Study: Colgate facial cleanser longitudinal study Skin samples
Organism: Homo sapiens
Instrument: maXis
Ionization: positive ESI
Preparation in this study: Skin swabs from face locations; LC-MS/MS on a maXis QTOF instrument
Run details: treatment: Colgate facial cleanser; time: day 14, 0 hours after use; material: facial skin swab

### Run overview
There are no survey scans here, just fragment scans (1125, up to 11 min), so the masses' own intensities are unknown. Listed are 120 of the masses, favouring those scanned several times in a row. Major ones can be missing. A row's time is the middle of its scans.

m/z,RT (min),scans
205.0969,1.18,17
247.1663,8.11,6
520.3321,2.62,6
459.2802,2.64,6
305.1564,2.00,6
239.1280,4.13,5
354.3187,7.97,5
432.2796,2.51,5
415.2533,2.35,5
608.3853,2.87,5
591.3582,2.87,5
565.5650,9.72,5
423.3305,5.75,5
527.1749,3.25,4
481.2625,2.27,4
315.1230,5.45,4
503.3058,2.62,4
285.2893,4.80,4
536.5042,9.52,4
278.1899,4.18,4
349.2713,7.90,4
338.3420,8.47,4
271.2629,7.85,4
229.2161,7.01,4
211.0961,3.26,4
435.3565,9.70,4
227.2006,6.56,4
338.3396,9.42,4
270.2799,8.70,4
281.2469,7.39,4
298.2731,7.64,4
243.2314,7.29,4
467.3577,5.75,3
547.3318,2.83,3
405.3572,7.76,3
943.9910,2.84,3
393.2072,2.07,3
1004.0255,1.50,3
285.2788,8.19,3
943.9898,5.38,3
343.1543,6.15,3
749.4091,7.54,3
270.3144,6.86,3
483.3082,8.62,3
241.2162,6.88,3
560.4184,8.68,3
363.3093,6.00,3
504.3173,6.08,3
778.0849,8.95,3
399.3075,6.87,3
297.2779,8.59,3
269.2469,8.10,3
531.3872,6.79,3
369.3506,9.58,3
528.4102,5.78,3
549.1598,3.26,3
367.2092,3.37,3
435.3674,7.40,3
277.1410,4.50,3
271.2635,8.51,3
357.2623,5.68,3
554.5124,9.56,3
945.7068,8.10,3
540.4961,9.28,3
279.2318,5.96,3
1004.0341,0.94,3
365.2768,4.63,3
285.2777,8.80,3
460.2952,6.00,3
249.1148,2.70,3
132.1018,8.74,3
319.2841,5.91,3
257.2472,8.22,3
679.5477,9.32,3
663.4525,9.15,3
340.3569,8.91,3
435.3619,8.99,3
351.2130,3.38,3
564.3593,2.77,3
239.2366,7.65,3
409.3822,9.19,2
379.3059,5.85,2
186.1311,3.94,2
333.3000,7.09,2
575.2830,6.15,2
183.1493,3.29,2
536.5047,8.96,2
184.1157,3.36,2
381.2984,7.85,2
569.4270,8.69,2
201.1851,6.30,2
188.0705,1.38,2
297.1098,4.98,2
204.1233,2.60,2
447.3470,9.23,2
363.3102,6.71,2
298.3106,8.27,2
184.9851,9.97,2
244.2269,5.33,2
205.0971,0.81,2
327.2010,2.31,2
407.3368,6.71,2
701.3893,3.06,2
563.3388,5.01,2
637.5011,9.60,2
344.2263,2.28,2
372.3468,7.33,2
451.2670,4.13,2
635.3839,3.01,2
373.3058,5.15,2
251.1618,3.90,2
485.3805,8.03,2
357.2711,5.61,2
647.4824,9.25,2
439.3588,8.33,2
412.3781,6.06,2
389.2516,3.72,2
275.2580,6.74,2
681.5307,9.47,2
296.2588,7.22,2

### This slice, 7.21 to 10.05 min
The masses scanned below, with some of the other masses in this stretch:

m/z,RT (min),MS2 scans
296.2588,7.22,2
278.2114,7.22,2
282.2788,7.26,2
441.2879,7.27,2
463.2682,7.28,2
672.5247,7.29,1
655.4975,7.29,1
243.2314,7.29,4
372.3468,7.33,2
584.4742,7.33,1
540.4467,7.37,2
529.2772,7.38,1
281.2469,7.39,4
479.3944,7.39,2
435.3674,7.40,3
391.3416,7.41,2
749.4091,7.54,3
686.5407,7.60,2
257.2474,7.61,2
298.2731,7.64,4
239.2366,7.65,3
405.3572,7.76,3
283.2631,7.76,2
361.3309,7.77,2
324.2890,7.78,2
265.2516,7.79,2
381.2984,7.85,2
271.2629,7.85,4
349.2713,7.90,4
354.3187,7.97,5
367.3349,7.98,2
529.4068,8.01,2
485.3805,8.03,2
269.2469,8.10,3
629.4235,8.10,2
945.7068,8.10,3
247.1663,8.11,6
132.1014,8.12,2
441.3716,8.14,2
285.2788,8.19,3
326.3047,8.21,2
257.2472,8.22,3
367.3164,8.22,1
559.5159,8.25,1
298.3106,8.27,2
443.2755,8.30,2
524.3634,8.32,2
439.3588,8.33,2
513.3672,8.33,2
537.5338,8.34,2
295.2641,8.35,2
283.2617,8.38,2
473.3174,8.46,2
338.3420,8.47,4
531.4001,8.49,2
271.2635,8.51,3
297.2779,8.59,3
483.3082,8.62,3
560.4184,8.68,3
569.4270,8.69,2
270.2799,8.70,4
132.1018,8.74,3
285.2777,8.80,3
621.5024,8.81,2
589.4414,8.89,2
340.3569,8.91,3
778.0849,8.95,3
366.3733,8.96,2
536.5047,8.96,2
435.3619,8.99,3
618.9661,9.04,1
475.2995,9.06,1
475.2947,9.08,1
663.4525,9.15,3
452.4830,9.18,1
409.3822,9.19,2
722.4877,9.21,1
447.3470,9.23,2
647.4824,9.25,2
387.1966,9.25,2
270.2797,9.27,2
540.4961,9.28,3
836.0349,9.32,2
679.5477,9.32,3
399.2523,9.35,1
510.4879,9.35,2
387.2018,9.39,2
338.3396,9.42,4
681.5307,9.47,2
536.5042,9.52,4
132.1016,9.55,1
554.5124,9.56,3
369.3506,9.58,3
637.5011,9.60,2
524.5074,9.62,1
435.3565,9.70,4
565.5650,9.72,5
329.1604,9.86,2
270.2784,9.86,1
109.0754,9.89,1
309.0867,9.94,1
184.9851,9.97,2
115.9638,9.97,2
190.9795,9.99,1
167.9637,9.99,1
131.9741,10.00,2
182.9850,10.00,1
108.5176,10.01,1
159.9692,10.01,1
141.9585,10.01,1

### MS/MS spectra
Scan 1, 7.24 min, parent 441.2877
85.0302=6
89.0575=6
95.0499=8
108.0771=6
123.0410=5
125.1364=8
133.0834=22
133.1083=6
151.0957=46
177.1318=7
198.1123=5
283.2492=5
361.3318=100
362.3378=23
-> Tentatively 2-[2-(2-pentadecoxyethoxy)ethoxy]ethyl hydrogen sulfate, CCCCCCCCCCCCCCCOCCOCCOCCOS(=O)(=O)O or a related isomer (C21H44O7S, [M+H]+). This scan alone may not settle the call. (p = 0.66).
Assigned peaks:
  95.0499: C6H7O+
  151.0957: C6H15O4+
  177.1318: C9H21OS+
  361.3318: C21H45O4+

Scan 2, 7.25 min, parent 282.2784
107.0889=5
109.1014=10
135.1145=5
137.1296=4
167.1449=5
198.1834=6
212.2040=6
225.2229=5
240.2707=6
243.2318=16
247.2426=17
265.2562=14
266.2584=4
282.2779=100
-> Composition C18H36NO+; not identified further.

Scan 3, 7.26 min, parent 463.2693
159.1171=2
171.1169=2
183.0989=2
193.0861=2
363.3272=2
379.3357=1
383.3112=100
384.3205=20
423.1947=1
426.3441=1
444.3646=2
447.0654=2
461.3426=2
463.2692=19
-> Appears at about the same time as scan 1, and together they fit one molecule, C21H44O7S, as [M+H]+ there and [M+Na]+ here. Tentatively 2-[2-(2-pentadecoxyethoxy)ethoxy]ethyl hydrogen sulfate, CCCCCCCCCCCCCCCOCCOCCOCCOS(=O)(=O)O or a related isomer (C21H44O7S, [M+Na]+). (p = 0.69).
Assigned peaks:
  383.3112: C21H44NaO4+
  463.2692: C21H44NaO7S+ precursor

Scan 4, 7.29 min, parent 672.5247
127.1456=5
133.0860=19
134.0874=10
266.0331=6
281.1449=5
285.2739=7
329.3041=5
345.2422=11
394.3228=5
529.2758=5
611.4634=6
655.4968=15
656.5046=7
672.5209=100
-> Tentative composition C34H74NO11+. This scan alone may not settle the call.

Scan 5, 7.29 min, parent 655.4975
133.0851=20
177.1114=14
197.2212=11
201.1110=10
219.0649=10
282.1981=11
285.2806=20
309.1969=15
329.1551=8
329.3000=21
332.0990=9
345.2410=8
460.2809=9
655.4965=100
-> Tentative composition C34H71O11+.

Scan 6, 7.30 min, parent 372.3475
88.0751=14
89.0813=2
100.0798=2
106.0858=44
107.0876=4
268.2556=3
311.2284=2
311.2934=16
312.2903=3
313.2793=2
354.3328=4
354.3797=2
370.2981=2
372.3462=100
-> Likely formula C22H45NO3 ([M+H]+, ion C22H46NO3+). This scan alone may not settle the call. (p = 0.77).
Chance of each structure for C22H45NO3 [M+H]+:
  39% N,N-bis(2-hydroxyethyl)octadecanamide, CCCCCCCCCCCCCCCCCC(=O)N(CCO)CCO
  61% none of these
Assigned peaks:
  88.0751: C4H10NO+
  106.0858: C4H12NO2+
  311.2934: C20H39O2+
  312.2903: C19H38NO2+
  372.3462: C22H46NO3+ precursor

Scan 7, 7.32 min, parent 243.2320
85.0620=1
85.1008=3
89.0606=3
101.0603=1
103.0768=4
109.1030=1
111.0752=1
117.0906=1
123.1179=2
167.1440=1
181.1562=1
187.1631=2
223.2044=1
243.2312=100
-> Composition C15H31O2+; not identified further.

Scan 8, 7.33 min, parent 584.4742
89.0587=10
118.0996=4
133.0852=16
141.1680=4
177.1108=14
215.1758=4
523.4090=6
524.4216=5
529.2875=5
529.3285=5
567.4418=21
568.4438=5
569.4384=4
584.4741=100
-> Tentative composition C30H66NO9+. (p = 0.61).
Assigned peaks:
  89.0587: C4H9O2+
  133.0852: C6H13O3+
  177.1108: C8H17O4+
  567.4418: C30H63O9+
  584.4741: C30H66NO9+ precursor

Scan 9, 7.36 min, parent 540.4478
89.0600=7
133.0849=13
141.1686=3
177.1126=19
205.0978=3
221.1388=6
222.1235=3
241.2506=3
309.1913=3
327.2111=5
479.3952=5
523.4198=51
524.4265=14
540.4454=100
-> Tentative composition C28H62NO8+. This ion alone may not settle the call. (p = 0.84).
Assigned peaks:
  241.2506: C16H33O+
  479.3952: C26H55O7+
  523.4198: C28H59O8+
  540.4454: C28H62NO8+ precursor

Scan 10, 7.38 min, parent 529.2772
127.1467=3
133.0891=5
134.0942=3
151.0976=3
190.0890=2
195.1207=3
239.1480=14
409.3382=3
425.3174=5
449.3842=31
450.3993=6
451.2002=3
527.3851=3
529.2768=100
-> Fragments with one fitting formula: 127.1467 C9H19+.

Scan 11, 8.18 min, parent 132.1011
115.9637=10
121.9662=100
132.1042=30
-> Composition C6H14NO2+; not identified further. This scan alone may not settle the call. Some main peaks are unassigned, so the spectrum may be mixed.

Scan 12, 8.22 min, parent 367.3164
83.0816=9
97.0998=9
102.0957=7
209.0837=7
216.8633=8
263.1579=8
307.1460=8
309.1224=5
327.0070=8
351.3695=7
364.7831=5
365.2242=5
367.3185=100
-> Tentative composition C21H44NaO3+. This ion alone may not settle the call.

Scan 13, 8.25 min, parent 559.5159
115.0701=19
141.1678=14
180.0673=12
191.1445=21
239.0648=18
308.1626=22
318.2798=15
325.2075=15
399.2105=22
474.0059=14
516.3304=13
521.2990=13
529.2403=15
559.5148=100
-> Tentative composition C34H68N2NaO2+. This ion alone may not settle the call.

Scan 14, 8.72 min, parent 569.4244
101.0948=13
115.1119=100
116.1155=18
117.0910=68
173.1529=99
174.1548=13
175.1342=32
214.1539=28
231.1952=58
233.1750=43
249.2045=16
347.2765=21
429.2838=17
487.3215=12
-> Tentative composition C29H61O10+. (p = 0.59).
Assigned peaks:
  101.0948: C6H13O+
  115.1119: C7H15O+
  117.0910: C6H13O2+
  173.1529: C10H21O2+
  231.1952: C13H27O3+
  233.1750: C12H25O4+
  249.2045: C13H29O4+
  347.2765: C19H39O5+

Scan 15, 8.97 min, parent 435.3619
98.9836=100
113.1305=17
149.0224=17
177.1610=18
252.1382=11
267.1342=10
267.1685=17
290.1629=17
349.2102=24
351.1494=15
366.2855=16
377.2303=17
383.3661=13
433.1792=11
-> Tentatively Tris(2-ethylhexyl)phosphate, CCCCC(CC)COP(=O)(OCC(CC)CCCC)OCC(CC)CCCC or a related isomer (C24H51O4P, [M+H]+). Some main peaks are unassigned, so the spectrum may be mixed.

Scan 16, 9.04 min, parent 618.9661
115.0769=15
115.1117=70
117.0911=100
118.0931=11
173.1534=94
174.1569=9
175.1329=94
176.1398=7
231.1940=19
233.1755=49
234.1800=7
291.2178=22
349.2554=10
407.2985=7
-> Unknown.

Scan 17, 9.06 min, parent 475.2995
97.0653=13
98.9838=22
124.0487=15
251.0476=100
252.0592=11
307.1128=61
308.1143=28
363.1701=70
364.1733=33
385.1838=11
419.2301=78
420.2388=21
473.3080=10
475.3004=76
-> Tentative composition C28H44O4P+.

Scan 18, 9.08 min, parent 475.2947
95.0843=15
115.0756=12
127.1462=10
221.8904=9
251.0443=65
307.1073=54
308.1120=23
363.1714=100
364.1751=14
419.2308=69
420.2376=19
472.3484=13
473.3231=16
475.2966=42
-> Likely formula C28H43O4P ([M+H]+, ion C28H44O4P+). (p = 0.86).
Assigned peaks:
  95.0843: C7H11+
  307.1073: C16H20O4P+
  363.1714: C20H28O4P+
  419.2308: C24H36O4P+
  475.2966: C28H44O4P+ precursor

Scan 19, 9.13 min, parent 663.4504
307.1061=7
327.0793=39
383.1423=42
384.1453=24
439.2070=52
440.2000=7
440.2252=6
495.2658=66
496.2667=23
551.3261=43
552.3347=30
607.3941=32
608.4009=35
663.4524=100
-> [M+H]+ of C42H63O4P, probably Tris(2,4-di-tert-butylphenyl)phosphate, CC(C)(C)c1ccc(OP(=O)(Oc2ccc(C(C)(C)C)cc2C(C)(C)C)Oc2ccc(C(C)(C)C)cc2C(C)(C)C)c(C(C)(C)C)c1. (p = 0.80).
Chance of each structure for C42H63O4P [M+H]+:
  80% Tris(2,4-di-tert-butylphenyl)phosphate, CC(C)(C)c1ccc(OP(=O)(Oc2ccc(C(C)(C)C)cc2C(C)(C)C)Oc2ccc(C(C)(C)C)cc2C(C)(C)C)c(C(C)(C)C)c1
  20% none of these
Assigned peaks:
  383.1423: C22H24O4P+
  495.2658: C30H40O4P+
  551.3261: C34H48O4P+
  607.3941: C38H56O4P+
  663.4524: C42H64O4P+ precursor

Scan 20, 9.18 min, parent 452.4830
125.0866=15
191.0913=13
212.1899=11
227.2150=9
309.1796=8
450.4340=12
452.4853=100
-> Tentative composition C30H62NO+. This scan alone may not settle the call.

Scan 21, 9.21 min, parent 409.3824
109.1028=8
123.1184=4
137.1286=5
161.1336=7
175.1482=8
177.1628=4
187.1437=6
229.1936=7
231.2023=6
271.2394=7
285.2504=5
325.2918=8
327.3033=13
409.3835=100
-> Tentative composition C30H49+.

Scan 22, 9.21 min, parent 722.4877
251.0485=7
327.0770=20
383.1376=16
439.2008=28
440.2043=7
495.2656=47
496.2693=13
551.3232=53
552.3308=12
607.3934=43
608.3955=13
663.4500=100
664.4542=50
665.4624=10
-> Tentative composition C44H69NO5P+. (p = 0.58).
Assigned peaks:
  327.0770: C18H16O4P+
  383.1376: C22H24O4P+
  439.2008: C26H32O4P+
  495.2656: C30H40O4P+
  551.3232: C34H48O4P+
  663.4500: C42H64O4P+

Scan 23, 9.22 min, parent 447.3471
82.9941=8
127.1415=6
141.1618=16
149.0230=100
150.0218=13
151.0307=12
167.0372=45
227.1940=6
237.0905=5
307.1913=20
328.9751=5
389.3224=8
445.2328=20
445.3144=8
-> Likely formula C28H46O4 ([M+H]+, ion C28H47O4+). This scan alone may not settle the call. (p = 0.85).
Assigned peaks:
  149.0230: C8H5O3+
  307.1913: C18H27O4+

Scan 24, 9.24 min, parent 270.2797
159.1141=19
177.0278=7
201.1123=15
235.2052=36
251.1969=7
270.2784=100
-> Tentative composition C17H36NO+. This scan alone may not settle the call.

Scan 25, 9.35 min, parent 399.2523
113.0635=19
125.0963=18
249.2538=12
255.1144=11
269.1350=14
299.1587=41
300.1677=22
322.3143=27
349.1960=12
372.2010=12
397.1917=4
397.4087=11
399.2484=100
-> Composition C18H40O7P+; not identified further. This scan alone may not settle the call.

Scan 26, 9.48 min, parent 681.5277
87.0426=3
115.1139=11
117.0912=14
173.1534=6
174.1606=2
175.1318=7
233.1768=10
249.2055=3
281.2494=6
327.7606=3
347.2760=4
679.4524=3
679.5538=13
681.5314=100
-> Fragments with one fitting formula: 174.1606 C8H20N3O+, 87.0426 C4H7O2+.

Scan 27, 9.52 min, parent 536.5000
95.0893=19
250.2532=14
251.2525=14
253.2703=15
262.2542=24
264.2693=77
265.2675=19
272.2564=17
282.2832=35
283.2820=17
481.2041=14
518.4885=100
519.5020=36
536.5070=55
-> Likely formula C34H65NO3 ([M+H]+, ion C34H66NO3+). (p = 0.75). Likely class: Sphingolipids.
Assigned peaks:
  250.2532: C17H32N+
  262.2542: C18H32N+
  264.2693: C18H34N+
  272.2564: C16H34NO2+
  518.4885: C34H64NO2+
  536.5070: C34H66NO3+ precursor

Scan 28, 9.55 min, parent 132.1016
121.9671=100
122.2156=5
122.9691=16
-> Tentative composition C6H14NO2+. Some main peaks are unassigned, so the spectrum may be mixed.

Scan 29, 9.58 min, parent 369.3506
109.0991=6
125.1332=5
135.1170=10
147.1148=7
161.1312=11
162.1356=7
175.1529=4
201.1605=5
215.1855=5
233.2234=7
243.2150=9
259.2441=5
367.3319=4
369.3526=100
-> Composition C27H45+; not identified further.

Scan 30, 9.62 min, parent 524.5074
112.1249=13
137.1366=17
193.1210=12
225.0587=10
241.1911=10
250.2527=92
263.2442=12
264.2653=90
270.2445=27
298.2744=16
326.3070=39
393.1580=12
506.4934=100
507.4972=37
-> Likely formula C33H65NO3 ([M+H]+, ion C33H66NO3+). This scan alone may not settle the call. (p = 0.87).
Assigned peaks:
  193.1210: C12H17O2+
  250.2527: C17H32N+
  270.2445: C16H32NO2+
  298.2744: C18H36NO2+
  326.3070: C20H40NO2+
  506.4934: C33H64NO2+

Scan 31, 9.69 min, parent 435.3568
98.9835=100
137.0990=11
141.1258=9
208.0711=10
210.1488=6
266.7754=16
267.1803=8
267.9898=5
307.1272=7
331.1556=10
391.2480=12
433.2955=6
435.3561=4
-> Tentatively Tris(2-ethylhexyl)phosphate, CCCCC(CC)COP(=O)(OCC(CC)CCCC)OCC(CC)CCCC or a related isomer (C24H51O4P, [M+H]+). (p = 0.63).
Chance of each structure for C24H51O4P [M+H]+:
  43% Tris(2-ethylhexyl)phosphate, CCCCC(CC)COP(=O)(OCC(CC)CCCC)OCC(CC)CCCC
  57% none of these
Assigned peaks:
  98.9835: H4O4P+
  141.1258: C9H17O+
  435.3561: C24H52O4P+ precursor

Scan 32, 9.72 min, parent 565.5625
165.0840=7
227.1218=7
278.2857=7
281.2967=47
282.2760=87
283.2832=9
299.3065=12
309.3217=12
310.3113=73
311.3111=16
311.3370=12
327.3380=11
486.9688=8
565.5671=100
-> Tentative composition C36H73N2O2+. (p = 0.52).
Chance of each structure for C36H72N2O2 [M+H]+:
  20% N-[2-(hexadecanoylamino)ethyl]octadecanamide, CCCCCCCCCCCCCCCCCC(=O)NCCNC(=O)CCCCCCCCCCCCCCC
  80% none of these
Assigned peaks:
  278.2857: C19H36N+
  281.2967: C18H37N2+
  299.3065: C18H39N2O+
  310.3113: C20H40NO+
  327.3380: C20H43N2O+
  565.5671: C36H73N2O2+ precursor

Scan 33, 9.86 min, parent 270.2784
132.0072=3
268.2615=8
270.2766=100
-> Tentative composition C17H36NO+. This scan alone may not settle the call.

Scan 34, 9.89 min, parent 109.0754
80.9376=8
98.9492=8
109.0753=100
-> Tentative composition C6H9N2+. This scan alone may not settle the call.

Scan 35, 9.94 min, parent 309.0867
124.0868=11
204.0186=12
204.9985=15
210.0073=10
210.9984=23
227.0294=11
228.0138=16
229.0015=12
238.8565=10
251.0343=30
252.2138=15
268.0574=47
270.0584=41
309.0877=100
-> Tentative composition C17H14ClN4+. This scan alone may not settle the call. Some main peaks are unassigned, so the spectrum may be mixed.

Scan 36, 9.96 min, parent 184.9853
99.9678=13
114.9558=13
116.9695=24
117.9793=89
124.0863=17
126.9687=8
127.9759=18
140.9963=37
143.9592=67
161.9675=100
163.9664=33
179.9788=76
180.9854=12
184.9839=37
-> Likely inorganic or metal-containing ion. (p = 0.80)

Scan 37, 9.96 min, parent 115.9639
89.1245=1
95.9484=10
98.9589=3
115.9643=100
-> Likely inorganic or metal-containing ion. This scan alone may not settle the call. (p = 0.72)

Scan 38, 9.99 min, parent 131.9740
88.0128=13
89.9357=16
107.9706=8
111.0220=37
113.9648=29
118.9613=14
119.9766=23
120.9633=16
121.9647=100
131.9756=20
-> Probably not a sample metabolite as such: iron adduct ion, FeC2H6NO2+. This scan alone may not settle the call. (p = 0.95)

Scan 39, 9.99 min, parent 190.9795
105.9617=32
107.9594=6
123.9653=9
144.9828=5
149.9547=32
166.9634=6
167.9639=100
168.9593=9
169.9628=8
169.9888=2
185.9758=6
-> Likely inorganic or metal-containing ion. (p = 0.80)

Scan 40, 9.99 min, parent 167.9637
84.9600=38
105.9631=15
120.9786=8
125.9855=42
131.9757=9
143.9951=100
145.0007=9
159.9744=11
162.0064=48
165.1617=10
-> Likely inorganic or metal-containing ion. (p = 0.80)

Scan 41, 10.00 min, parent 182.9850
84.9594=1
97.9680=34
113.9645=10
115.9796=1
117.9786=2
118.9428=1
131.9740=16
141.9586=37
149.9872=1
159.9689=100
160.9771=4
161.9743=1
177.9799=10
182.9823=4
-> Likely inorganic or metal-containing ion. (p = 0.80)

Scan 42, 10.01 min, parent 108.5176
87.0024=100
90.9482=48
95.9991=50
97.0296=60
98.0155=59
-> Likely inorganic or metal-containing ion. This scan alone may not settle the call. (p = 0.70)

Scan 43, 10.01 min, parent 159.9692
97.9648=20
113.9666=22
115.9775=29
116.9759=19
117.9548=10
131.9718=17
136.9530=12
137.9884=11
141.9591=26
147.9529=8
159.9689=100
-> Likely inorganic or metal-containing ion. (p = 0.80)

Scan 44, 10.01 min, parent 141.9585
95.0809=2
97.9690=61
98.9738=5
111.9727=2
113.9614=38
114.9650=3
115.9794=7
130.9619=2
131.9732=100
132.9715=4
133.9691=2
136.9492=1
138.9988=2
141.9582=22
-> Likely inorganic or metal-containing ion. (p = 0.80)

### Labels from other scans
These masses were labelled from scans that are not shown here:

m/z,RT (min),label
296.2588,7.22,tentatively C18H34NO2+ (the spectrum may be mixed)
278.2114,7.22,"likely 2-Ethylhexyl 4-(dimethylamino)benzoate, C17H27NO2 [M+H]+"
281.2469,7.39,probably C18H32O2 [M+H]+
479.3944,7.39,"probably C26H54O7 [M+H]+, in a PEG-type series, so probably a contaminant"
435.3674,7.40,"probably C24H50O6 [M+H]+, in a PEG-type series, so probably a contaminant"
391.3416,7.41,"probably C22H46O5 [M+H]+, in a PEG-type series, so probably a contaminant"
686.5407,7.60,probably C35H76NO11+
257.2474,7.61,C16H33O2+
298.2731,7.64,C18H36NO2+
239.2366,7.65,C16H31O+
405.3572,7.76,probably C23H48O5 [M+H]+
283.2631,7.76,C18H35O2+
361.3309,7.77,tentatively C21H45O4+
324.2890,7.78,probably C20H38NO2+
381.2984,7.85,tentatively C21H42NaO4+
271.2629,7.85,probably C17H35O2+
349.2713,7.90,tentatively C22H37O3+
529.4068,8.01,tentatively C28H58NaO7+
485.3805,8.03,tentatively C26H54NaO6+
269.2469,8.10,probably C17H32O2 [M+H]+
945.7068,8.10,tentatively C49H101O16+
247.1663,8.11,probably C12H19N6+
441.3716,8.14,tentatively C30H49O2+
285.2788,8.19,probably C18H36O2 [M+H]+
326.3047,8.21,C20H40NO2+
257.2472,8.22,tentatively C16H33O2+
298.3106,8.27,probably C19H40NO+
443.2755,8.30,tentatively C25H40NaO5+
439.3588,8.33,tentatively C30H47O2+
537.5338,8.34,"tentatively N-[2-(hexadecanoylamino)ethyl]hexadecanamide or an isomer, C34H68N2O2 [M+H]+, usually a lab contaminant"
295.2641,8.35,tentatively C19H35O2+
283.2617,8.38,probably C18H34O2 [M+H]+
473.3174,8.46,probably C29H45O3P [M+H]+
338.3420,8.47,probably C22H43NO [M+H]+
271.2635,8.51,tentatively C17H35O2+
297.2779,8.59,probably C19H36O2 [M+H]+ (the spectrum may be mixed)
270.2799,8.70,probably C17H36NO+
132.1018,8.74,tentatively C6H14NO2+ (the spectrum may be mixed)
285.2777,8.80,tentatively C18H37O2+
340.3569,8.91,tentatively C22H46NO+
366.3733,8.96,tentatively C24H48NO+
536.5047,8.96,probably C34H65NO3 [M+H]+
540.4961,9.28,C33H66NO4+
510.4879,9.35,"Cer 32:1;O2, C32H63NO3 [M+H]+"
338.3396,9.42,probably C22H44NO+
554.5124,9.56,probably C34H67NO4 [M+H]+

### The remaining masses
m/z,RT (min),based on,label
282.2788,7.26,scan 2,probably C18H36NO+
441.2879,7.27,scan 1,"tentatively 2-[2-(2-pentadecoxyethoxy)ethoxy]ethyl hydrogen sulfate or an isomer, C21H44O7S [M+H]+, usually a lab contaminant"
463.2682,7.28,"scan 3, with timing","probably [M+Na]+ of the molecule that gives 441.2879 (C21H44O7S), usually a lab contaminant"
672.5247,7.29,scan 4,tentatively C34H74NO11+
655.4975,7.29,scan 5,tentatively C34H71O11+
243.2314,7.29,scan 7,probably C15H31O2+
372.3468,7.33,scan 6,probably C22H45NO3 [M+H]+
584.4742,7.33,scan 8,tentatively C30H66NO9+
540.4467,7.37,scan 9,tentatively C28H62NO8+
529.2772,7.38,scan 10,unlabelled
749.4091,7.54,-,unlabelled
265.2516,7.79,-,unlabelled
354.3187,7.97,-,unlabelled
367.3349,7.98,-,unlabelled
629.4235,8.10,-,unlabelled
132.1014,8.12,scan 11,probably C6H14NO2+ (the spectrum may be mixed)
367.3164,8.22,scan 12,tentatively C21H44NaO3+
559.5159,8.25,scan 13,tentatively C34H68N2NaO2+
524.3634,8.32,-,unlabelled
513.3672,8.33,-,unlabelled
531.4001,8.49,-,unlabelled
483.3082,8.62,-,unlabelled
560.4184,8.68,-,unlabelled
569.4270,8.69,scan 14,tentatively C29H61O10+
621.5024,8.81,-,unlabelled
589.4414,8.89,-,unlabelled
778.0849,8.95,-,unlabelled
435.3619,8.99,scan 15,"tentatively Tris(2-ethylhexyl)phosphate or an isomer, C24H51O4P [M+H]+ (the spectrum may be mixed), usually a lab contaminant"
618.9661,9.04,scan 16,unlabelled
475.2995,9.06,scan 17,tentatively C28H44O4P+
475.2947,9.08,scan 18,probably C28H43O4P [M+H]+
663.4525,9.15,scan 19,"likely Tris(2,4-di-tert-butylphenyl)phosphate, C42H63O4P [M+H]+, usually a lab contaminant"
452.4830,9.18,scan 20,tentatively C30H62NO+
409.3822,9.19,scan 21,tentatively C30H49+
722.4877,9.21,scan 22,tentatively C44H69NO5P+
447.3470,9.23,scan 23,probably C28H46O4 [M+H]+
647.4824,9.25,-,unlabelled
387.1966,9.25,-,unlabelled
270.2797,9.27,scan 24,tentatively C17H36NO+
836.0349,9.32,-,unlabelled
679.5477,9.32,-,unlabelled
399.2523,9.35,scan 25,probably C18H40O7P+
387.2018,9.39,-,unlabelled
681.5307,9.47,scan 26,unlabelled
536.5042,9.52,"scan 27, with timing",probably [M+H-H2O]+ of the molecule that gives 554.5124 (C34H67NO4)
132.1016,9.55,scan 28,tentatively C6H14NO2+ (the spectrum may be mixed)
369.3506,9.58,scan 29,probably C27H45+
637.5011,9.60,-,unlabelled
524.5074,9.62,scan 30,probably C33H65NO3 [M+H]+
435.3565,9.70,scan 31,"tentatively Tris(2-ethylhexyl)phosphate or an isomer, C24H51O4P [M+H]+, usually a lab contaminant"
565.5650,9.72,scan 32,tentatively C36H73N2O2+
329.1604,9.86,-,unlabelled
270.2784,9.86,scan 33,tentatively C17H36NO+
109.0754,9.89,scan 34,tentatively C6H9N2+
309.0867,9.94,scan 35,tentatively C17H14ClN4+ (the spectrum may be mixed)
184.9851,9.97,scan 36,probably an inorganic or metal-containing ion
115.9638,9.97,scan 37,probably an inorganic or metal-containing ion
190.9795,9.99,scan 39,probably an inorganic or metal-containing ion
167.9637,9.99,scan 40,probably an inorganic or metal-containing ion
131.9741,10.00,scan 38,probably an iron adduct ion
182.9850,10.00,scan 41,probably an inorganic or metal-containing ion
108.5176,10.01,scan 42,probably an inorganic or metal-containing ion
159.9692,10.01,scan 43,probably an inorganic or metal-containing ion
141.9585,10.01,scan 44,probably an inorganic or metal-containing ion

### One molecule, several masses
- At 7.27 min, 2 masses probably come from one molecule, tentatively 2-[2-(2-pentadecoxyethoxy)ethoxy]ethyl hydrogen sulfate or an isomer (C21H44O7S), usually a lab contaminant: 441.2879 [M+H]+ and 463.2682 [M+Na]+.
- At 9.56 min, 2 masses probably come from one molecule, C34H67NO4: 554.5124 [M+H]+ and 536.5042 [M+H-H2O]+.